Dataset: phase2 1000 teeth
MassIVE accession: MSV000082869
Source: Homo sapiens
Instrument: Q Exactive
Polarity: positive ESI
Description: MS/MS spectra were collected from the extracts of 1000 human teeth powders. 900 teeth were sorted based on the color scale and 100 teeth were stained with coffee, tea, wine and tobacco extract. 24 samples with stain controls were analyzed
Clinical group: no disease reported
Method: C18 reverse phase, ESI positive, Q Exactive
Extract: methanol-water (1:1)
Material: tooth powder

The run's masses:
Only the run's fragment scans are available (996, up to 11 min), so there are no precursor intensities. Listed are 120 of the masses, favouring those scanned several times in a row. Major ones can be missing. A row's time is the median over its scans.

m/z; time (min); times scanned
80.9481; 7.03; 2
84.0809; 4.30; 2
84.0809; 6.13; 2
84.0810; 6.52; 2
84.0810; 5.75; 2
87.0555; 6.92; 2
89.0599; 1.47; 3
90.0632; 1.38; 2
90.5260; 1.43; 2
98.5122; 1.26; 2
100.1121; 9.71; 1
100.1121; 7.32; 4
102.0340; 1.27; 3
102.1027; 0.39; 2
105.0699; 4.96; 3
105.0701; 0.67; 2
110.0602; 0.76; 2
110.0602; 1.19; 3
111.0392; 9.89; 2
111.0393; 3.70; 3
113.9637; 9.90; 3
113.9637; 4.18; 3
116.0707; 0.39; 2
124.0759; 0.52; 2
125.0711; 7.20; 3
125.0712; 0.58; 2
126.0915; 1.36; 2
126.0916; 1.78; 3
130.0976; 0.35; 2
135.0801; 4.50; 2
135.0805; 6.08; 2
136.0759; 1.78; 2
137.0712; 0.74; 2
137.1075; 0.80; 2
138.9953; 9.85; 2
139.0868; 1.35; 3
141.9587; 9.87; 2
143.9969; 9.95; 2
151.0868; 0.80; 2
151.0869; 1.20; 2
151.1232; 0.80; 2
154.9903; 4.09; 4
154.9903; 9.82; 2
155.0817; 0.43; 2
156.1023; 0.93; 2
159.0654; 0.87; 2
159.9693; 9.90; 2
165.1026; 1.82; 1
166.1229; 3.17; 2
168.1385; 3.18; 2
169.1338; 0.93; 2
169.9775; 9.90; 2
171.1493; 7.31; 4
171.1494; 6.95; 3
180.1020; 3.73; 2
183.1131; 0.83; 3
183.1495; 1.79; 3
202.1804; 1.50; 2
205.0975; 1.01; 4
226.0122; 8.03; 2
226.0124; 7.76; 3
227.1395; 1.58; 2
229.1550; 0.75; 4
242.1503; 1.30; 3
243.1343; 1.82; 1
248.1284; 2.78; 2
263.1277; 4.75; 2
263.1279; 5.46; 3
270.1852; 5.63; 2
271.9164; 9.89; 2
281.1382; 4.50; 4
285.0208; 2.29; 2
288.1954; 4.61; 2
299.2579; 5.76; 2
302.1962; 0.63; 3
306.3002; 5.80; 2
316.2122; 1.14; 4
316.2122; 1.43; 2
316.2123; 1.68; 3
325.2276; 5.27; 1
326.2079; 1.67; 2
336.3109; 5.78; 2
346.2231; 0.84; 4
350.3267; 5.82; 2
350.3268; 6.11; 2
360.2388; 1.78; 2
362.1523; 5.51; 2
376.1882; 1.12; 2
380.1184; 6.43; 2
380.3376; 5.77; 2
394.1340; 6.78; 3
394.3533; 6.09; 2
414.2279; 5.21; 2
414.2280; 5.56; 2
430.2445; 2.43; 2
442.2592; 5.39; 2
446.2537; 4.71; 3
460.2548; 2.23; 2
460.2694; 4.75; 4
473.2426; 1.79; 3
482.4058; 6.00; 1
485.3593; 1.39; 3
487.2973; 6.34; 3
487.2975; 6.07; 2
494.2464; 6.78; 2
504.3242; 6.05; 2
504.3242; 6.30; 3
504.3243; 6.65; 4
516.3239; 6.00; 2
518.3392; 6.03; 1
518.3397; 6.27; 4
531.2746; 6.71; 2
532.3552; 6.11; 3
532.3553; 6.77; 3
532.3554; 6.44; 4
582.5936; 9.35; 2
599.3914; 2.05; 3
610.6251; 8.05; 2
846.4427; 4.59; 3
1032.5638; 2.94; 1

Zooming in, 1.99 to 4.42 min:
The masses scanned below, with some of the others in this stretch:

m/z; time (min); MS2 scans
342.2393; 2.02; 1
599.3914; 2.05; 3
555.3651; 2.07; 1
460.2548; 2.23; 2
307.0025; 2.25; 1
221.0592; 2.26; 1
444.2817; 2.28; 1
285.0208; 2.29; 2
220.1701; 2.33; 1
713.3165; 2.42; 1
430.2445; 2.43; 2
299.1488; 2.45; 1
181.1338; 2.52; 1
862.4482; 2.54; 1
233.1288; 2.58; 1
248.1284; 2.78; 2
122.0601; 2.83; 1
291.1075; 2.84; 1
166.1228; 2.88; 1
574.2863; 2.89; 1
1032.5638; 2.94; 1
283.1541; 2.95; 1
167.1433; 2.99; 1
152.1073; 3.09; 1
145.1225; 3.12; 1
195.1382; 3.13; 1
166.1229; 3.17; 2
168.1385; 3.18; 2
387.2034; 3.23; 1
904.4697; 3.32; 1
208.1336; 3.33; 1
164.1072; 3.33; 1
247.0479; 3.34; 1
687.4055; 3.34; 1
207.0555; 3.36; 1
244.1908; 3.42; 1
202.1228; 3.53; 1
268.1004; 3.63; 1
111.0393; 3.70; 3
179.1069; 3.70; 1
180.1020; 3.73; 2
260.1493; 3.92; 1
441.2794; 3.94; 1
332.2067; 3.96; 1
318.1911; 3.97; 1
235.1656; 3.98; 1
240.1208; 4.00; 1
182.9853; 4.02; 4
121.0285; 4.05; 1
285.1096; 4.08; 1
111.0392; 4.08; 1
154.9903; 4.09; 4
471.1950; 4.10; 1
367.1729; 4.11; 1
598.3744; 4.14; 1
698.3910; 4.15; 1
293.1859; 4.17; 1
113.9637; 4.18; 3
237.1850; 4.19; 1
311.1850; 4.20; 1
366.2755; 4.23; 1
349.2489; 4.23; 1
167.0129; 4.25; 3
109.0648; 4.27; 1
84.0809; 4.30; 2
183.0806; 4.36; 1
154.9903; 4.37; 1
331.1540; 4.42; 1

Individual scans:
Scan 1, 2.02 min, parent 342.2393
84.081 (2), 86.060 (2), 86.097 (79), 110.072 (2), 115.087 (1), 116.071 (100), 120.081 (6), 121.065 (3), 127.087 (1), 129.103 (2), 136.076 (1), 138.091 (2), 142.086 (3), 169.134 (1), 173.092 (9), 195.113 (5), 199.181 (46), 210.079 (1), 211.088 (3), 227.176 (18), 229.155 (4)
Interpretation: [M+H]+ of C17H31N3O4; a weak lead is Ile-Ile-Pro, CCC(C)C(N)C(=O)NC(C(=O)N1CCCC1C(=O)O)C(C)CC or something close to it. Likely class: Carboxylic acids and derivatives.
Candidates for C17H31N3O4 [M+H]+, with the chance of each:
- Ile-Ile-Pro, CCC(C)C(N)C(=O)NC(C(=O)N1CCCC1C(=O)O)C(C)CC, p=25%
- Ile-Leu-Pro, CCC(C)C(N)C(=O)NC(CC(C)C)C(=O)N1CCCC1C(=O)O, p=8%
- Leu-Ile-Pro, CCC(C)C(NC(=O)C(N)CC(C)C)C(=O)N1CCCC1C(=O)O, p=5%
- Leu-Leu-Pro, CC(C)CC(N)C(=O)NC(CC(C)C)C(=O)N1CCCC1C(=O)O, p=5%
- other, p=57%
Peaks:
- 227.176 C12H23N2O2+
- 199.181 C11H23N2O+
- 195.113 C10H15N2O2+
- 173.092 C7H13N2O3+
- 120.081 C8H10N+
- 116.071 C5H10NO2+
- 86.097 C5H12N+

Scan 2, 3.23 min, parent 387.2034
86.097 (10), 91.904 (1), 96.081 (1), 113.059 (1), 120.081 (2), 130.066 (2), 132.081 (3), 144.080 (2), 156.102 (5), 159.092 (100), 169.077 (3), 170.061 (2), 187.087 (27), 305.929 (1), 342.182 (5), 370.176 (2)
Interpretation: C20H27N4O4+; most likely C20H26N4O4 as [M+H]+. No structure assigned.
Peaks:
- 342.182 C19H24N3O3+
- 187.087 C11H11N2O+
- 159.092 C10H11N2+
- 156.102 C8H14NO2+
- 86.097 C5H12N+

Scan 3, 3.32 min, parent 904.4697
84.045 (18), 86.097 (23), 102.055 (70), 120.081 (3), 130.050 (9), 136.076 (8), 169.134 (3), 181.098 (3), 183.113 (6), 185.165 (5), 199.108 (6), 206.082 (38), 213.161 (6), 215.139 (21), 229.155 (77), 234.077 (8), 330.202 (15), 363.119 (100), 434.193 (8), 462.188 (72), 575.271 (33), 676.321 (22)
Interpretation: By mass alone: 136.076 C8H10NO+, 130.050 C5H8NO3+, 102.055 C4H8NO2+, 86.097 C5H12N+, 84.045 C4H6NO+. Commonly read as 86.097 (leucine or isoleucine immonium), 84.045 (glutamate or glutamine fragment), though other structures fit. No formula scored well. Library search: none.

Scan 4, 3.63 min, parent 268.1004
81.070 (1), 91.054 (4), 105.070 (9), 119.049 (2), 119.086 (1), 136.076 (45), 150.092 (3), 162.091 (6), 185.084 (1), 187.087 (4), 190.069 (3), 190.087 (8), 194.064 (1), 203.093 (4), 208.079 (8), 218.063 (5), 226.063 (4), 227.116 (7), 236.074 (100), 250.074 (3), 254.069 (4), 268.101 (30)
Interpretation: Best ion formula, uncertain: C13H18NO3S+.
Peaks:
- 268.101 precursor
- 236.074 C12H14NO2S+
- 218.063 C12H12NOS+
- 208.079 C11H14NOS+
- 190.087 C11H12NO2+
- 162.091 C10H12NO+
- 136.076 C8H10NO+
- 105.070 C8H9+

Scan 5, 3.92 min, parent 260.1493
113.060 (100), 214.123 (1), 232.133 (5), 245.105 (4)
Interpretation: Best ion formula, uncertain: C12H22NO5+.
Candidates for C12H18O5 [M+NH4]+, with the chance of each:
- C=C(C)C(=O)OCCOCCOC(=O)C(=C)C, p=14%
- other, p=86%
Peaks:
- 113.060 C6H9O2+

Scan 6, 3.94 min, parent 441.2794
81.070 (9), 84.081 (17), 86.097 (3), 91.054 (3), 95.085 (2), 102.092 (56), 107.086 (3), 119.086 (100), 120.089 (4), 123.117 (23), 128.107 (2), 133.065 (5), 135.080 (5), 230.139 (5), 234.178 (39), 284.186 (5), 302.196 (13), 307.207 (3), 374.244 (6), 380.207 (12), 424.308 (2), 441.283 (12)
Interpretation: Best ion formula, uncertain: C22H38N3O6+. What was isolated is the M+1 isotope of that ion.

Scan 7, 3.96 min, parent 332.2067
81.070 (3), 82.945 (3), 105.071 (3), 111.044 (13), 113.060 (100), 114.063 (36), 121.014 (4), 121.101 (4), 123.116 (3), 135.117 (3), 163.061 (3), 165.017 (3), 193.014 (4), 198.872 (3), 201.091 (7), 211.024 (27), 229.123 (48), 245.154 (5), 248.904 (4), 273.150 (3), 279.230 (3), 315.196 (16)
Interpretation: C16H30NO6+; most likely C16H26O6 as [M+NH4]+. No structure assigned. This scan alone may not settle the call.
Peaks:
- 229.123 C15H17O2+
- 201.091 C13H13O2+
- 113.060 C6H9O2+
- 111.044 C6H7O2+

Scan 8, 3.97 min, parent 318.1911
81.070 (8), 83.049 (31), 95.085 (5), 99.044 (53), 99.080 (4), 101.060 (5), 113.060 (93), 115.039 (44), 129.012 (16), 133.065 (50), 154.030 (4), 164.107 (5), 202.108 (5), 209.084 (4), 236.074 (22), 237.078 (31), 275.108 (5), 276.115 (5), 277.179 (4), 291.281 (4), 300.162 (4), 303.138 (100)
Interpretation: Best ion formula, uncertain: C15H28NO6+. This scan alone may not settle the call.
Peaks:
- 202.108 C9H16NO4+
- 164.107 C10H14NO+
- 133.065 C9H9O+
- 115.039 C5H7O3+
- 113.060 C6H9O2+
- 101.060 C5H9O2+
- 99.044 C5H7O2+
- 95.085 C7H11+
- 83.049 C5H7O+
- 81.070 C6H9+

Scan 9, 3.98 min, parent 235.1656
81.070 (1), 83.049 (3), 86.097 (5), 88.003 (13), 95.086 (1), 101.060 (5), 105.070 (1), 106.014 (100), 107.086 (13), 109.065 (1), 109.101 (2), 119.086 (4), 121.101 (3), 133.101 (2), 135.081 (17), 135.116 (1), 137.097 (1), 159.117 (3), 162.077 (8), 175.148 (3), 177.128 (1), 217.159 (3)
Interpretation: C10H23N2O4+; most likely C10H19NO4 as [M+NH4]+. No structure assigned.
Candidates for C10H19NO4 [M+NH4]+, with the chance of each:
- Di-tert-butyl-iminodicarboxylate, CC(C)(C)OC(=O)NC(=O)OC(C)(C)C, p=14%
- butyl N-butoxycarbonylcarbamate, CCCCOC(=O)NC(=O)OCCCC, p=3%
- other, p=83%
Peaks:
- 162.077 C6H12NO4+
- 135.081 C9H11O+
- 107.086 C8H11+
- 106.014 C2H4NO4+
- 101.060 C5H9O2+
- 88.003 C2H2NO3+
- 86.097 C5H12N+

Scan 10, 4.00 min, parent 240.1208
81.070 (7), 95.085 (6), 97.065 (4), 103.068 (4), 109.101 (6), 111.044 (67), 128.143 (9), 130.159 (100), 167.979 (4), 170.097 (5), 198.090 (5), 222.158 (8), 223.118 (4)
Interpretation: Elutes with scan 9, and the two masses fit one molecule, C10H19NO4, as [M+NH4]+ there and [M+Na]+ here. So this ion is probably C10H19NNaO4+.

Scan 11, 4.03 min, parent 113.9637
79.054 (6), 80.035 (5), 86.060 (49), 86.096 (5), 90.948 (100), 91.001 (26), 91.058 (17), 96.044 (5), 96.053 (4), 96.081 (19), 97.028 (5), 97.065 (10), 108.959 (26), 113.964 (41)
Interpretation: No formula scored well. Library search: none.

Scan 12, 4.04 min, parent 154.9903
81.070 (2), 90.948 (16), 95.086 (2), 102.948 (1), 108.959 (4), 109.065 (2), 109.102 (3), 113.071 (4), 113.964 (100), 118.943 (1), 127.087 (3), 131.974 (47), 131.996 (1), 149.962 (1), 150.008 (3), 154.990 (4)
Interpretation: Reads as inorganic or metal-containing ion.

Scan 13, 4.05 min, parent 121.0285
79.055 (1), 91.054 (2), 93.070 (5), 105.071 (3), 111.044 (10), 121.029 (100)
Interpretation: C7H5O2+; most likely C7H4O2 as [M+H]+. No structure assigned.

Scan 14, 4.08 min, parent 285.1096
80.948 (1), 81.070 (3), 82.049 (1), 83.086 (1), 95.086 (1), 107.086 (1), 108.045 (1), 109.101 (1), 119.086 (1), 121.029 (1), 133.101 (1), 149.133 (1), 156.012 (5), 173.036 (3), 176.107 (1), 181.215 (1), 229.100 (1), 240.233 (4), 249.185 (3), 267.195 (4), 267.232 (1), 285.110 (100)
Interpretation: Best ion formula, uncertain: C15H18NaO4+. Another ion of the same compound would help confirm this.

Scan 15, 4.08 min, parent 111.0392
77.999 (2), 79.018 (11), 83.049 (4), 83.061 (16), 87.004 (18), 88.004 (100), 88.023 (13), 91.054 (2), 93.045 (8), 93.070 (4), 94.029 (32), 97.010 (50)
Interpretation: No formula scored well. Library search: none.

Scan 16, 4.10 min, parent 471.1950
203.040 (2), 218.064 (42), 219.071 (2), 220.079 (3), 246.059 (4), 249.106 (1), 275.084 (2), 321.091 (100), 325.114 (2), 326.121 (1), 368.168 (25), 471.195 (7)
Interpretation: C25H31N2O5S+; most likely C25H30N2O5S as [M+H]+. No structure assigned. Likely class: Carboxylic acids and derivatives.
Peaks:
- 471.195 precursor
- 368.168 C22H26NO2S+
- 321.091 C15H17N2O4S+
- 218.064 C12H12NOS+

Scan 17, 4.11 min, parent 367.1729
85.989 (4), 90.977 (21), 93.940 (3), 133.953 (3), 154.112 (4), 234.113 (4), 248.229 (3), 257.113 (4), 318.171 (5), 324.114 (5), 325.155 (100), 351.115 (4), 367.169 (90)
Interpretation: Best ion formula, uncertain: C17H28NaO7+. Another ion of the same compound would help confirm this.

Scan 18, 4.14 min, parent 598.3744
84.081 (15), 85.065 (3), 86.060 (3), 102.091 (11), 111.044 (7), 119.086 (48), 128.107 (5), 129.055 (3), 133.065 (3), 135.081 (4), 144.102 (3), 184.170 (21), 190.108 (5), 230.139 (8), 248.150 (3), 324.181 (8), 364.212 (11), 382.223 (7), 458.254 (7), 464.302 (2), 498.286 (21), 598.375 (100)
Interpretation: Ranked ion formulas (unconfirmed): C35H52NO7+, score 0.71. Assuming C35H52NO7+: fragments: 498.286 C29H40NO6+, 464.302 C26H42NO6+, 458.254 C26H36NO6+, 382.223 C20H32NO6+, 364.212 C20H30NO5+, 324.181 C17H26NO5+, 248.150 C11H22NO5+, 230.139 C11H20NO4+, 190.108 C8H16NO4+, 184.170 C11H22NO+, 144.102 C7H14NO2+, 135.081 C9H11O+, 133.065 C9H9O+, 129.055 C6H9O3+, 128.107 C7H14NO+, 119.086 C9H11+, 111.044 C6H7O2+, 102.091 C5H12NO+, 86.060 C4H8NO+, 85.065 C5H9O+, 84.081 C5H10N+. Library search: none.

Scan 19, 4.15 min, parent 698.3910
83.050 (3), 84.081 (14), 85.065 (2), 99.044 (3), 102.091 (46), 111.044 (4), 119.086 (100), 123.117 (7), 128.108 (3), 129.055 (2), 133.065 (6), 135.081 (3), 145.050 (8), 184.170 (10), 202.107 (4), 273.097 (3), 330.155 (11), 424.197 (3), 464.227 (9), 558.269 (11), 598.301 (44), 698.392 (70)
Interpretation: Ranked ion formulas (unconfirmed): C39H56NO10+, score 0.53. Assuming C39H56NO10+: fragment formulas: 598.301 C33H44NO9+, 558.269 C30H40NO9+, 464.227 C24H34NO8+, 330.155 C15H24NO7+, 184.170 C11H22NO+, 145.050 C6H9O4+, 133.065 C9H9O+, 123.117 C9H15+, 119.086 C9H11+, 111.044 C6H7O2+, 102.091 C5H12NO+, 84.081 C5H10N+. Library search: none.

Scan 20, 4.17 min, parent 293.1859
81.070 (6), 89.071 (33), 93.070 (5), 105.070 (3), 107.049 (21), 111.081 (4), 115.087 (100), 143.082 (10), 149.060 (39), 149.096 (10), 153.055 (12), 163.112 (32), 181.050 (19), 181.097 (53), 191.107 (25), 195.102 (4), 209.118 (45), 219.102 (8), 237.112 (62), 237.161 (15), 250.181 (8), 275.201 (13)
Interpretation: Best ion formula, uncertain: C16H25N2O3+.
Peaks:
- 250.181 C15H24NO2+
- 237.161 C13H21N2O2+
- 219.102 C13H15O3+
- 209.118 C12H17O3+
- 191.107 C12H15O2+
- 181.097 C9H13N2O2+
- 163.112 C11H15O+
- 153.055 C8H9O3+
- 149.096 C10H13O+
- 149.060 C9H9O2+
- 143.082 C6H11N2O2+
- 115.087 C5H11N2O+
- 107.049 C7H7O+
- 93.070 C7H9+
- 89.071 C3H9N2O+
- 81.070 C6H9+

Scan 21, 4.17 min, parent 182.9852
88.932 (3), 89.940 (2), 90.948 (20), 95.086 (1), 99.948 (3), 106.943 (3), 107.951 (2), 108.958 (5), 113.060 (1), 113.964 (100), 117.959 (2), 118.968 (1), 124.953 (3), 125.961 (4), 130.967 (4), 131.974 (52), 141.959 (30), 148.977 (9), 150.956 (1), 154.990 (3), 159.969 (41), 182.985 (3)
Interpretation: Reads as iron adduct ion (FeC5H7N2O2+).

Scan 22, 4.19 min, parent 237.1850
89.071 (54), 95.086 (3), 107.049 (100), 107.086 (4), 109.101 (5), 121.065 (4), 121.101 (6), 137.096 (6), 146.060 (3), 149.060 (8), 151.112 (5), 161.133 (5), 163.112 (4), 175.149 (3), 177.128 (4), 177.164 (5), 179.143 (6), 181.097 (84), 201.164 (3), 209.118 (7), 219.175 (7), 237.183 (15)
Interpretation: C15H25O2+; most likely C15H24O2 as [M+H]+. No structure assigned. Some main peaks are unassigned, so the spectrum may be mixed.

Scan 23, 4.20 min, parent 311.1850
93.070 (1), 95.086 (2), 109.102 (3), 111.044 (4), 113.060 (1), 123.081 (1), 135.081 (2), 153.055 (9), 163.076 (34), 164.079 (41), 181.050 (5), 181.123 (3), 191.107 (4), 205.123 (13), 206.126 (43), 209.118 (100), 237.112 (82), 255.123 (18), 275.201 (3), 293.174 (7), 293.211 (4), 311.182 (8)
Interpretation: C17H27O5+; most likely C17H26O5 as [M+H]+. No structure assigned.
Peaks:
- 311.182 precursor
- 293.174 C17H25O4+
- 255.123 C13H19O5+
- 237.112 C13H17O4+
- 209.118 C12H17O3+
- 205.123 C13H17O2+
- 191.107 C12H15O2+
- 181.050 C9H9O4+
- 163.076 C10H11O2+
- 153.055 C8H9O3+

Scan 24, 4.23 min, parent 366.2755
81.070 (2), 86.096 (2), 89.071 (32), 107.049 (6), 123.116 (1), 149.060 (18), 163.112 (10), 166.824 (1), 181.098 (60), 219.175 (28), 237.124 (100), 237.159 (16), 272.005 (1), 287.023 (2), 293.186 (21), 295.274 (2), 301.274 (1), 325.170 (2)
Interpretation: [M+NH4]+ of C20H32N2O3, probably CCC(=O)NNC(=O)CCc1cc(C(C)(C)C)c(O)c(C(C)(C)C)c1.
Candidates for C20H32N2O3 [M+NH4]+, with the chance of each:
- CCC(=O)NNC(=O)CCc1cc(C(C)(C)C)c(O)c(C(C)(C)C)c1, p=75%
- other, p=25%
Peaks:
- 293.186 C16H25N2O3+ from *c1cc(CCC(=O)NNC(=O)CC)cc(C(C)(C)C)c1O
- 237.159 C13H21N2O2+
- 237.124 C12H17N2O3+
- 219.175 C15H23O+ from *Cc1cc(C(C)(C)C)c(O)c(C(C)(C)C)c1
- 181.098 C9H13N2O2+
- 163.112 C11H15O+
- 149.060 C9H9O2+
- 107.049 C7H7O+ hydroxybenzyl
- 89.071 C3H9N2O+

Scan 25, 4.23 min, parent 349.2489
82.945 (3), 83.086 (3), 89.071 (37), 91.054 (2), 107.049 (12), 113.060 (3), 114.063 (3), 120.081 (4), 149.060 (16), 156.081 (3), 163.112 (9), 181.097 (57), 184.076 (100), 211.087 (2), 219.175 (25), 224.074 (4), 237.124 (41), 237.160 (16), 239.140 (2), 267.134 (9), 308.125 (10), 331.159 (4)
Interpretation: Elutes with scan 24, and together they fit one molecule, C20H32N2O3, as [M+NH4]+ there and [M+H]+ here. From this scan alone: Ranked ion formulas (unconfirmed): C20H33N2O3+, score 0.57. Top candidate: [M+H]+ of C20H32N2O3. Assuming C20H33N2O3+: assigned product ions: 237.160 C13H21N2O2+, 237.124 C12H17N2O3+, 219.175 C15H23O+, 184.076 C12H10NO+, 181.097 C9H13N2O2+, 163.112 C11H15O+, 149.060 C9H9O2+, 107.049 C7H7O+, 89.071 C3H9N2O+. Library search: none.

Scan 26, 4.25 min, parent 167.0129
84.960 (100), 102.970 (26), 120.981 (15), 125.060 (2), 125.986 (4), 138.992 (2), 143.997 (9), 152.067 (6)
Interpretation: Reads as inorganic or metal-containing ion.

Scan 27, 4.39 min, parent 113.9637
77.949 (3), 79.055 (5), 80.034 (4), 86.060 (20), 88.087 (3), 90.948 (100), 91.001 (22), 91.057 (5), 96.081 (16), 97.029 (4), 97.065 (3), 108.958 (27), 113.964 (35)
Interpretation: No formula scored well. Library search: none.

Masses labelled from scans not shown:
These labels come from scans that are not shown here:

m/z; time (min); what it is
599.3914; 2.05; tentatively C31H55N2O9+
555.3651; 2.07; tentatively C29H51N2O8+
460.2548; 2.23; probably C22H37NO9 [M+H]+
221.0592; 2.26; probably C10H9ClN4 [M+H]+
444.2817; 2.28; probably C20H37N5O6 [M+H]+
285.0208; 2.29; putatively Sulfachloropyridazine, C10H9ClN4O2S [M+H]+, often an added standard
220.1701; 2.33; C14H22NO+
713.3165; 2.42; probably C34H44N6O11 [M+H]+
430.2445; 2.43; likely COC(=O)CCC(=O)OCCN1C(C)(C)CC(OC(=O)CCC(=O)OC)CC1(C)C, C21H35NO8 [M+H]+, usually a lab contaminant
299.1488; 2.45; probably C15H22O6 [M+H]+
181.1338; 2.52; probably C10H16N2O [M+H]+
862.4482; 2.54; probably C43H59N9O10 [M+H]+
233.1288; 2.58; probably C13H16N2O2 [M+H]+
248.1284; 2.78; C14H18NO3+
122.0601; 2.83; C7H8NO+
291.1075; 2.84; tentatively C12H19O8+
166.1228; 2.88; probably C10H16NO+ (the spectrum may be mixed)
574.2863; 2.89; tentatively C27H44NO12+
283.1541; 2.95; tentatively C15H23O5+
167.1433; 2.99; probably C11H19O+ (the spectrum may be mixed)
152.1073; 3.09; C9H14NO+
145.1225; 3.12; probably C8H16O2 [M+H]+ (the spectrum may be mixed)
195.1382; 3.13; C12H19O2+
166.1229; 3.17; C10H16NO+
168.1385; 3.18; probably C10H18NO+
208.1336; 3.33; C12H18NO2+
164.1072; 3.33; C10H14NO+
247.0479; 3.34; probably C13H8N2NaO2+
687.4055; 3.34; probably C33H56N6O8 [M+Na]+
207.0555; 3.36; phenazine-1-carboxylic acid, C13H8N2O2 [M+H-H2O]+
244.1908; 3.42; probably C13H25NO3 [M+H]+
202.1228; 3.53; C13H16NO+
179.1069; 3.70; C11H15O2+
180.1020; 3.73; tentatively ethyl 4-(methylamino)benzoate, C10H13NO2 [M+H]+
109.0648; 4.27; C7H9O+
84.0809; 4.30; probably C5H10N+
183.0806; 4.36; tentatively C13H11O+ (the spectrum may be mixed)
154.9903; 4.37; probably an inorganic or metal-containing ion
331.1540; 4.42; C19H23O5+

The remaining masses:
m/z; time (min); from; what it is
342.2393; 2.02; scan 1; tentatively Ile-Ile-Pro or an isomer, C17H31N3O4 [M+H]+
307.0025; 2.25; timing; probably [M+Na]+ of the molecule that gives 285.0208 (putatively Sulfachloropyridazine), often an added standard
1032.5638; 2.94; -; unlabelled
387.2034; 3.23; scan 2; probably C20H26N4O4 [M+H]+
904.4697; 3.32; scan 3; unlabelled
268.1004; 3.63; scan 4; tentatively C13H18NO3S+
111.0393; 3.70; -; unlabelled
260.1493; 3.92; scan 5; tentatively C12H22NO5+
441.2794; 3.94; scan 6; perhaps an isotope peak of C22H38N3O6+
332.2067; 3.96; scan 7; probably C16H26O6 [M+NH4]+
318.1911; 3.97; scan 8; tentatively C15H28NO6+
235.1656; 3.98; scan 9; probably C10H19NO4 [M+NH4]+
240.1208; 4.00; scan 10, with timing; probably [M+Na]+ of the molecule that gives 235.1656 (C10H19NO4)
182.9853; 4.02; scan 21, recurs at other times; probably an iron adduct ion (perhaps background, or a peak's tail)
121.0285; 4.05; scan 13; probably C7H4O2 [M+H]+
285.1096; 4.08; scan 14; tentatively C15H18NaO4+
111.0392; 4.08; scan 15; unlabelled
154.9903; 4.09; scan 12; probably an inorganic or metal-containing ion
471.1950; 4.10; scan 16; probably C25H30N2O5S [M+H]+
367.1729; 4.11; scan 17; tentatively C17H28NaO7+
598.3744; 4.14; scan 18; unlabelled
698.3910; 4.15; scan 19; unlabelled
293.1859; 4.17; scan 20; tentatively C16H25N2O3+
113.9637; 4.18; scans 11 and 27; unlabelled
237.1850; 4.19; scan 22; probably C15H24O2 [M+H]+ (the spectrum may be mixed)
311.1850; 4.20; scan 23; probably C17H26O5 [M+H]+
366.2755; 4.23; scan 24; likely CCC(=O)NNC(=O)CCc1cc(C(C)(C)C)c(O)c(C(C)(C)C)c1, C20H32N2O3 [M+NH4]+
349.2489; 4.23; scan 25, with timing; probably [M+H]+ of the molecule that gives 366.2755 (C20H32N2O3)
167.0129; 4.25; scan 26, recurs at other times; probably an inorganic or metal-containing ion (perhaps background, or a peak's tail)

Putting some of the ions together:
- At 2.29 min, 2 masses probably come from one molecule, putatively Sulfachloropyridazine (C10H9ClN4O2S), often an added standard: 285.0208 [M+H]+ and 307.0025 [M+Na]+.
- At 3.98 min, 2 masses probably come from one molecule, C10H19NO4: 235.1656 [M+NH4]+ and 240.1208 [M+Na]+.
- At 4.23 min, 2 masses probably come from one molecule, likely CCC(=O)NNC(=O)CCc1cc(C(C)(C)C)c(O)c(C(C)(C)C)c1 (C20H32N2O3): 366.2755 [M+NH4]+ and 349.2489 [M+H]+.